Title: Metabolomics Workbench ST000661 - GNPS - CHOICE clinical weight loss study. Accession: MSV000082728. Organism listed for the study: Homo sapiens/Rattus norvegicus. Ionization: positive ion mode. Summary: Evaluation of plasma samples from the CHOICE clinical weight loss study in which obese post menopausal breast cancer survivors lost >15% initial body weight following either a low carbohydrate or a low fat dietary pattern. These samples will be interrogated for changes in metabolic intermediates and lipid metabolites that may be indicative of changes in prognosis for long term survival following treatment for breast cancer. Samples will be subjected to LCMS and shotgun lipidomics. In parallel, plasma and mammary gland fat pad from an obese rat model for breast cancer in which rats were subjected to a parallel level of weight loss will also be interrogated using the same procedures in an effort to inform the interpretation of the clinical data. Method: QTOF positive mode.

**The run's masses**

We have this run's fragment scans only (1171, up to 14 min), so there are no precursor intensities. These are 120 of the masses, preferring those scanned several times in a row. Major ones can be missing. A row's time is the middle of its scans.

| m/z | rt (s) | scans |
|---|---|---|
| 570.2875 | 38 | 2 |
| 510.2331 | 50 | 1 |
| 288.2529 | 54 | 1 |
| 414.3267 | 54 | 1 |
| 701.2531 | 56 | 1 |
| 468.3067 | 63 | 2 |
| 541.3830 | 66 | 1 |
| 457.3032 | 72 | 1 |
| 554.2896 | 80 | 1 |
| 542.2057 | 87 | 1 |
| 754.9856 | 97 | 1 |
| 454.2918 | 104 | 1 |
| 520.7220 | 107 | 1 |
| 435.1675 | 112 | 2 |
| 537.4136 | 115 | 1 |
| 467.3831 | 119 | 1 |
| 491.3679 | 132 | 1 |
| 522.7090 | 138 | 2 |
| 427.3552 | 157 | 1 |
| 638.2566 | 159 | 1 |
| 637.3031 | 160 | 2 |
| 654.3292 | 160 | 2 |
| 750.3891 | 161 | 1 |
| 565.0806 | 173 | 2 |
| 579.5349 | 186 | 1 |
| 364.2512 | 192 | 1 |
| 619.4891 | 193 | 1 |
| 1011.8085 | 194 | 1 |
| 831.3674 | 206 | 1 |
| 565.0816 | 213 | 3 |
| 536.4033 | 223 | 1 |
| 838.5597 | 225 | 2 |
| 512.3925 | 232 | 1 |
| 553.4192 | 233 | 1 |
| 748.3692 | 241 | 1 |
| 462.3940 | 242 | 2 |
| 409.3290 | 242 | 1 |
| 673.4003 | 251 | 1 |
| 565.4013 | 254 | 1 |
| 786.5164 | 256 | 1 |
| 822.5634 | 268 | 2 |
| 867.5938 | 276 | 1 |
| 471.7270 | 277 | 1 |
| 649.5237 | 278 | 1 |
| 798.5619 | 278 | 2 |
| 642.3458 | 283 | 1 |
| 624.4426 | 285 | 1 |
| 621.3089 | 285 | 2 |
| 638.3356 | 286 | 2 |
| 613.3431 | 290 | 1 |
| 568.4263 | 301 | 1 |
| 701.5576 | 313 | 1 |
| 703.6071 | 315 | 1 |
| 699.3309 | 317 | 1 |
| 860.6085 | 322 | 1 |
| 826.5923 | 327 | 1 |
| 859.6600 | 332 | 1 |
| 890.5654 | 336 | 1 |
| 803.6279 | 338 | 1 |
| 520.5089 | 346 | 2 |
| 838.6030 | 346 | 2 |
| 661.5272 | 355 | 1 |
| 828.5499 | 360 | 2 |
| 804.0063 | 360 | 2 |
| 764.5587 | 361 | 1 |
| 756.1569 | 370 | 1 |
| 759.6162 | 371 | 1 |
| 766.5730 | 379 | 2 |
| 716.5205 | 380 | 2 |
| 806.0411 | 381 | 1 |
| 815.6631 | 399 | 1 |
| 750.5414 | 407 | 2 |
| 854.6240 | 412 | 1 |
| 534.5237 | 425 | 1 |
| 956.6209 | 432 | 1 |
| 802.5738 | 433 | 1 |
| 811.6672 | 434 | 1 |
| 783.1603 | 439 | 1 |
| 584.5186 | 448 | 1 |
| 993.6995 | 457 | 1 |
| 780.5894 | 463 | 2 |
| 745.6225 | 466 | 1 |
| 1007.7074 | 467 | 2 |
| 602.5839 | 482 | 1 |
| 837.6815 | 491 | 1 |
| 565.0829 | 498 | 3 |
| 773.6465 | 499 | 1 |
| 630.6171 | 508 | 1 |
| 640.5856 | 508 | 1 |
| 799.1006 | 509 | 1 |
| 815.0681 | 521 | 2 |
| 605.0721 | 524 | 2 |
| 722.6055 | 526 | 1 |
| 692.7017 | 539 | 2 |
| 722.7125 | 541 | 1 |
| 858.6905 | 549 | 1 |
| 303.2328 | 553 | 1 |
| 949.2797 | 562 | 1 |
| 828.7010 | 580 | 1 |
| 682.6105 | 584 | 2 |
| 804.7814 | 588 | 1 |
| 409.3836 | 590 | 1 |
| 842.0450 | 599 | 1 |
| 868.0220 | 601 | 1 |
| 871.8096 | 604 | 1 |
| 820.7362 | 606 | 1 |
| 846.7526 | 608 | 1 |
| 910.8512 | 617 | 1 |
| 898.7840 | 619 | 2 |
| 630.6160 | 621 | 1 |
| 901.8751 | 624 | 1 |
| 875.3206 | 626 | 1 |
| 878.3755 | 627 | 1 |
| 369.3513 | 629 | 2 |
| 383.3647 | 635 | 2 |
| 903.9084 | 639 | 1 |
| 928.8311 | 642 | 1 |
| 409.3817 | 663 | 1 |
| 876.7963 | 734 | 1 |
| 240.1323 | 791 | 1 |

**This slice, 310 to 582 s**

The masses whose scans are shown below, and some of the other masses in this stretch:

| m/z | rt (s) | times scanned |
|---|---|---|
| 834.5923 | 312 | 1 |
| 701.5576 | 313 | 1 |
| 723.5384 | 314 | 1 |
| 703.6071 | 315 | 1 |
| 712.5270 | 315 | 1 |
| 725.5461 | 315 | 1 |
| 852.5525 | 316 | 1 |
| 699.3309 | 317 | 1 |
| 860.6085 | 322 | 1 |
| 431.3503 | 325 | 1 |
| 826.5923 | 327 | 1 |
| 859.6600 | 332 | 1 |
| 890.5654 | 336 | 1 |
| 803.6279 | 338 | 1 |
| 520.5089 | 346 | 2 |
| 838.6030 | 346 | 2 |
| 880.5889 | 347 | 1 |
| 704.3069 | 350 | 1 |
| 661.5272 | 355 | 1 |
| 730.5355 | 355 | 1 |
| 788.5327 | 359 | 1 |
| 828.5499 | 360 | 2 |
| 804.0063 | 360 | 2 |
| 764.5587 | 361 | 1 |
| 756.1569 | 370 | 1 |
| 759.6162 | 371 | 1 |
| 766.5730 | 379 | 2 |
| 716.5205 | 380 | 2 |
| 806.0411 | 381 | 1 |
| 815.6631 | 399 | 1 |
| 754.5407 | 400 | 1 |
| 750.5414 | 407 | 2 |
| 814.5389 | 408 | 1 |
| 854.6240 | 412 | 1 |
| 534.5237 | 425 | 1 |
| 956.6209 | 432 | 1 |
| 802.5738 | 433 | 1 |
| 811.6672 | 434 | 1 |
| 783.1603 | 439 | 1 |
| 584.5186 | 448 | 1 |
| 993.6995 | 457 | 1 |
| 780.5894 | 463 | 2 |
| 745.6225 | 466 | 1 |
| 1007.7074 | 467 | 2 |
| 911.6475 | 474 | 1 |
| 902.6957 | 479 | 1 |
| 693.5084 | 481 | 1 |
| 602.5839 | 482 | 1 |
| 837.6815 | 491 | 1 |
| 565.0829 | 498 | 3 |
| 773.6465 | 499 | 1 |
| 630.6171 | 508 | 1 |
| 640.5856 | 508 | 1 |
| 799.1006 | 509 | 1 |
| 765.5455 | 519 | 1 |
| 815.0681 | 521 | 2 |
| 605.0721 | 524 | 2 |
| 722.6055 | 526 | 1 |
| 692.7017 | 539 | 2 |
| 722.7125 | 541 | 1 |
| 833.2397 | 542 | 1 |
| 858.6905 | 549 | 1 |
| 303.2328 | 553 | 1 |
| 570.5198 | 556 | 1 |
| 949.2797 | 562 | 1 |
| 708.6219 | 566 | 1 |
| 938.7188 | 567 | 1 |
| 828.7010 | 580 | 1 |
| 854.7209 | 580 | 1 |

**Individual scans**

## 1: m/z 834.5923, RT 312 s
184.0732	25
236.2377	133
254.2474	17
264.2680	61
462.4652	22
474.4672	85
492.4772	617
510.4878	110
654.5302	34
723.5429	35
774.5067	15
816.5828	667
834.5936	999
A weak lead: Hex2Cer 32:1;O2, C44H83NO13, [M+H]+.
Peaks:
236.2377 = C16H30N+
264.2680 = C18H34N+
474.4672 = C32H60NO+
492.4772 = C32H62NO2+
510.4878 = C32H64NO3+
654.5302 = C38H72NO7+
723.5429 = C42H75O9+
816.5828 = C44H82NO12+ (loss of H2O)
834.5936 = C44H84NO13+ precursor

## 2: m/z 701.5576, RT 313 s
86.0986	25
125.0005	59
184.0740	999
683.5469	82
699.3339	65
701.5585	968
Lipid: SM 34:2;O2 (C39H77N2O6P, [M+H]+).
Peaks:
125.0005 = C2H6O4P+
184.0740 = C5H15NO4P+
683.5469 = C39H76N2O5P+ (loss of H2O)
701.5585 = C39H78N2O6P+ precursor

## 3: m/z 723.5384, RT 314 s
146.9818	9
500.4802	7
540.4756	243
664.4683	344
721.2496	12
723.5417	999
Appears at about the same time as scan 2, and together they fit one molecule, C39H77N2O6P, as [M+H]+ there and [M+Na]+ here. A weak lead: SM 34:2;O2, C39H77N2O6P, [M+Na]+.
Peaks:
664.4683 = C36H68NNaO6P+ (loss of C3H9N)
723.5417 = C39H77N2NaO6P+ precursor

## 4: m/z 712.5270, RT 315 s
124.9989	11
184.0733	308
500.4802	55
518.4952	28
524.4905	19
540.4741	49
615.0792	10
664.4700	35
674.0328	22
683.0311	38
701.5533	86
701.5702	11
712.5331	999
Level 3: PC O-32:4 | C40H74NO7P | [M+H]+.
Peaks:
184.0733 = C5H15NO4P+
518.4952 = C34H64NO2+
664.4700 = C38H67NO6P+
712.5331 = C40H75NO7P+ precursor

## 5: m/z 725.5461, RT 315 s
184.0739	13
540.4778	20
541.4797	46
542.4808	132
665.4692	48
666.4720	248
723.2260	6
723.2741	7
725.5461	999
A weak lead: SM 34:2;O2, C39H77N2O6P, [M+Na]+. What was isolated is the M+2 isotope of that ion.

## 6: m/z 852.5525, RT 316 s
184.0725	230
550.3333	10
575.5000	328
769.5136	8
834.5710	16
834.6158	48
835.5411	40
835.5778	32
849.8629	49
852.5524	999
Fragments are those of a phosphatidylcholine. Mass fits PC 42:11, C50H78NO8P, as [M+H]+. Sum composition; the individual chains are not resolved.
Peaks:
184.0725 = C5H15NO4P+
852.5524 = C50H79NO8P+ precursor

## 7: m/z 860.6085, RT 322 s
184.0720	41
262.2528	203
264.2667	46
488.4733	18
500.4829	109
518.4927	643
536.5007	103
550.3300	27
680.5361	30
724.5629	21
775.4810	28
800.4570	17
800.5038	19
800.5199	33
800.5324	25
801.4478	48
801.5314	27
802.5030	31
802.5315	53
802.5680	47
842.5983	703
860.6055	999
A weak lead: Hex2Cer 34:2;O2, C46H85NO13, [M+H]+.
Peaks:
262.2528 = C18H32N+
500.4829 = C34H62NO+
518.4927 = C34H64NO2+
802.5315 = C42H76NO13+ (loss of C4H10)
802.5680 = C43H80NO12+ (loss of C3H6O)
842.5983 = C46H84NO12+ (loss of H2O)
860.6055 = C46H86NO13+ precursor

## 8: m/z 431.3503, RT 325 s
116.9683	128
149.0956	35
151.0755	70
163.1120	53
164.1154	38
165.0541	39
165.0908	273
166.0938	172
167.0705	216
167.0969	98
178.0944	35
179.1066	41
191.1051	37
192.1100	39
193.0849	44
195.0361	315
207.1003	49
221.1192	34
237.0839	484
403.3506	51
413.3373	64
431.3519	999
The ion is C28H47O3+. A better scan would help confirm this.

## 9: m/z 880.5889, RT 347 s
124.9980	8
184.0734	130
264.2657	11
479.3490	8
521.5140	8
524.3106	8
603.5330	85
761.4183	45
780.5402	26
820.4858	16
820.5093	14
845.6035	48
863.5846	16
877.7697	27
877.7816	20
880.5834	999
Precursor ion composition C45H87NO13P+; no structure assigned.
Peaks:
184.0734 = C5H15NO4P+
479.3490 = C25H52O6P+
603.5330 = C39H71O4+
780.5402 = C40H79NO11P+
820.5093 = C42H77O13P+•
880.5834 = C45H87NO13P+ precursor

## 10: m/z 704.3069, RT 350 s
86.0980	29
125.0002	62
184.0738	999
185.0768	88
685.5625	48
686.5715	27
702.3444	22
No confident match or formula.

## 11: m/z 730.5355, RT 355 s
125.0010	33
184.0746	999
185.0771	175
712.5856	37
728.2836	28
Fragments are those of a phosphatidylcholine. Mass fits PC 32:2, C40H76NO8P, as [M+H]+. Sum composition; the individual chains are not resolved.

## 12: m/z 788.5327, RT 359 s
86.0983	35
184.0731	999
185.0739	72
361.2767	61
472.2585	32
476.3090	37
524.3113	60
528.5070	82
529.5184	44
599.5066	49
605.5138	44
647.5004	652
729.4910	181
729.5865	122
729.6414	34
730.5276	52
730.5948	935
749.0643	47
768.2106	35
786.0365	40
Likely the lipid PS 36:3 (C42H76NO10P, [M+H]+). What was isolated is the M+2 isotope of that ion.

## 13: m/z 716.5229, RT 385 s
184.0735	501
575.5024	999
The ion is C39H75NO8P+. Class: Glycerophospholipids.
Peaks:
184.0735 = C5H15NO4P+
575.5024 = C37H67O4+

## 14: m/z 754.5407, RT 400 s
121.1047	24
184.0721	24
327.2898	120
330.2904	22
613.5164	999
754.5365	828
Level 3: PE 37:4 | C42H76NO8P | [M+H]+.
Peaks:
327.2898 = C20H39O3+
754.5365 = C42H77NO8P+ precursor

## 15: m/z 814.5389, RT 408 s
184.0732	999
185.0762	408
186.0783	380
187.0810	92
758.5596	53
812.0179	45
Formula only (level 4): ion C47H77NO8P+; adduct uncertain.
Peaks:
184.0732 = C5H15NO4P+

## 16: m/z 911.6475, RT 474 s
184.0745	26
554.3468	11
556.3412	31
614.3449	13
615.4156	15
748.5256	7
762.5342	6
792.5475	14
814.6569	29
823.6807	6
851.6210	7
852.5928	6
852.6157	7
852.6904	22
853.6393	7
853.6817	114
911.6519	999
Tentative composition C50H92N2O10P+. A better scan would help confirm this.

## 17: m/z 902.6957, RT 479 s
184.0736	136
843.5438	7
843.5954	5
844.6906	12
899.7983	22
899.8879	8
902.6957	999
Lipid PC O-46:7 (C54H96NO7P, [M+H]+); chains and positions are not fixed. A better scan would help confirm this.
Peaks:
184.0736 = C5H15NO4P+
902.6957 = C54H97NO7P+ precursor

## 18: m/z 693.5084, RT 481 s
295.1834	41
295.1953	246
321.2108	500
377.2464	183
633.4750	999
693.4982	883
Candidate ion formulas, none certain: C36H75N2O6P2+ 0.08.

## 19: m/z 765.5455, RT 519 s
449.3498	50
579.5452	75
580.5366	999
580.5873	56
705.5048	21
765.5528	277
Tentative composition C40H79NO10P+. What was isolated is the M+1 isotope of that ion.

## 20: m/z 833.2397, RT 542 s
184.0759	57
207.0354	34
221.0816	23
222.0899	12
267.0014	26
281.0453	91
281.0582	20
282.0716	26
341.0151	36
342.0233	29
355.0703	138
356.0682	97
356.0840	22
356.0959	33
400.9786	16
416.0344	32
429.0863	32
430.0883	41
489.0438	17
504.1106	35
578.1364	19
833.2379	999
Reads as siloxane background ion.

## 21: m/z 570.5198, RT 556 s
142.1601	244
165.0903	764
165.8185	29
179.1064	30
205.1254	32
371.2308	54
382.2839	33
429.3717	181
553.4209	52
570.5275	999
Tentative composition C38H68NO2+. A better scan would help confirm this.
Peaks:
142.1601 = C9H20N+
165.0903 = C10H13O2+
429.3717 = C29H49O2+
570.5275 = C38H68NO2+ precursor

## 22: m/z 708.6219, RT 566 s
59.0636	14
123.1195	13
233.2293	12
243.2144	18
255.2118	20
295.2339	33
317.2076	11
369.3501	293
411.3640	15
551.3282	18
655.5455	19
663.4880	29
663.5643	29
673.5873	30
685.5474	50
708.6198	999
Neutral losses: H2O + NH3 to 673.5873, C2H7N to 663.5643.

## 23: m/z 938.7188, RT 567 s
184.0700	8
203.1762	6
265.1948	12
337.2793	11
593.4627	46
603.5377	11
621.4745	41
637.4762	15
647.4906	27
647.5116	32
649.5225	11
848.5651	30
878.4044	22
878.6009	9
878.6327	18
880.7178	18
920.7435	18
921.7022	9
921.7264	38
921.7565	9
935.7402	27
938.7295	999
Tentative composition C59H97NNaO6+. Another ion of the same compound would help confirm this.

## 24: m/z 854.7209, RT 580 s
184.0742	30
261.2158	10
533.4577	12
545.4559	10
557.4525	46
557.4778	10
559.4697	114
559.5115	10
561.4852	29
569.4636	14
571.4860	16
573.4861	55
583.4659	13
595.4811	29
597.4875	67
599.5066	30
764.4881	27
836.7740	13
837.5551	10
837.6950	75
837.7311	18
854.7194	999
Tentative composition C54H96NO6+. A better scan would help confirm this.

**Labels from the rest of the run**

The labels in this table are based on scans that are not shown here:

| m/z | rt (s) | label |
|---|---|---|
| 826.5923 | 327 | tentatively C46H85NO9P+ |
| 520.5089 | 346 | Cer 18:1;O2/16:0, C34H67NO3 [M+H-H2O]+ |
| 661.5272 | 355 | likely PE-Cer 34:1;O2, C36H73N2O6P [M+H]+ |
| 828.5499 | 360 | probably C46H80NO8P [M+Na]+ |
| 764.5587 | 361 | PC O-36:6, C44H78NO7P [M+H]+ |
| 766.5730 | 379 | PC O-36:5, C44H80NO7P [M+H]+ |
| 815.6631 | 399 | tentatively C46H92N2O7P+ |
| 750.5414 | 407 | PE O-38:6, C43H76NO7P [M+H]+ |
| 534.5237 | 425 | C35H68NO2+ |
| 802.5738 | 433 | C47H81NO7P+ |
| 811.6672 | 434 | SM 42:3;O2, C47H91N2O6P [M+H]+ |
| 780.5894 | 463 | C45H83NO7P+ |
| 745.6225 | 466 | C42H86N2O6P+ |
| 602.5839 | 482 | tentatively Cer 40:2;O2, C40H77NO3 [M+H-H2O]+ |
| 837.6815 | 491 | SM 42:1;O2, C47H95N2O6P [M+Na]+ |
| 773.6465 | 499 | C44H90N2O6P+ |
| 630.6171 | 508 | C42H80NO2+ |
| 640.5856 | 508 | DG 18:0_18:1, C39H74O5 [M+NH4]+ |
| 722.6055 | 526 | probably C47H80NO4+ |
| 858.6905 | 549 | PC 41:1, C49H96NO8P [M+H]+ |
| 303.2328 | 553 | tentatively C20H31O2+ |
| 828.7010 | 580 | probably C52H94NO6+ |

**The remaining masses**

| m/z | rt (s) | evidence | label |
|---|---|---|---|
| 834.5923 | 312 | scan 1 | tentatively Hex2Cer 32:1;O2, C44H83NO13 [M+H]+ |
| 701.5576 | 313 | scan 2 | SM 34:2;O2, C39H77N2O6P [M+H]+ |
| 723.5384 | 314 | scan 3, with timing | probably [M+Na]+ of the molecule that gives 701.5576 (SM 34:2;O2) |
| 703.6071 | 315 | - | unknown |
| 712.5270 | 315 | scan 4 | PC O-32:4, C40H74NO7P [M+H]+ |
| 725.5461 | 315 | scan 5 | perhaps an isotope peak of C39H77N2NaO6P+ |
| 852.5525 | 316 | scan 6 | PC 42:11, C50H78NO8P [M+H]+ |
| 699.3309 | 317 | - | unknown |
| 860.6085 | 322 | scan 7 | tentatively Hex2Cer 34:2;O2, C46H85NO13 [M+H]+ |
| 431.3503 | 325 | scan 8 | probably C28H47O3+ |
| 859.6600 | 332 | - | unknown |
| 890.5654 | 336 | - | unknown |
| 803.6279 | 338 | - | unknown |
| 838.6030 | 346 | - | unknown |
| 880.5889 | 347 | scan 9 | C45H87NO13P+ |
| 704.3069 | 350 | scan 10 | unknown |
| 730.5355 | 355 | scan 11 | PC 32:2, C40H76NO8P [M+H]+ |
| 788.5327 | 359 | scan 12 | perhaps an isotope peak of C42H77NO10P+ |
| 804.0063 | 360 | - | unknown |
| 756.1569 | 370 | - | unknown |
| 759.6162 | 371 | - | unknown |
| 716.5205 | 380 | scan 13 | C39H75NO8P+ |
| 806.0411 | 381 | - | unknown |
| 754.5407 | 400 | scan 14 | PE 37:4, C42H76NO8P [M+H]+ |
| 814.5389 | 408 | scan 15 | C47H77NO8P+ |
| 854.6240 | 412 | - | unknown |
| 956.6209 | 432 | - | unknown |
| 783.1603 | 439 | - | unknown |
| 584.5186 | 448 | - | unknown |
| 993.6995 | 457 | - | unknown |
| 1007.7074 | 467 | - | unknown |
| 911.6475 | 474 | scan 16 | tentatively C50H92N2O10P+ |
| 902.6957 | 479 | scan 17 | likely PC O-46:7, C54H96NO7P [M+H]+ |
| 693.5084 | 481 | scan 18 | unknown |
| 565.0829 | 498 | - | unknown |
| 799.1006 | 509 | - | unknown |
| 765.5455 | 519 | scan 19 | perhaps an isotope peak of C40H79NO10P+ |
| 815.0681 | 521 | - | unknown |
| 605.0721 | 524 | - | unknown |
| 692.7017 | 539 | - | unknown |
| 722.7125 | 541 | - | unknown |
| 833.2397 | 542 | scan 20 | probably a siloxane background ion |
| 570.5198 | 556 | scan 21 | tentatively C38H68NO2+ |
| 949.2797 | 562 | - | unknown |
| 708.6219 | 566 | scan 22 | unknown |
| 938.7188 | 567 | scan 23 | tentatively C59H97NNaO6+ |
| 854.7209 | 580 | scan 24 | tentatively C54H96NO6+ |

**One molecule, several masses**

- At 313 s, 2 masses probably come from one molecule, SM 34:2;O2 (C39H77N2O6P): 701.5576 [M+H]+ and 723.5384 [M+Na]+.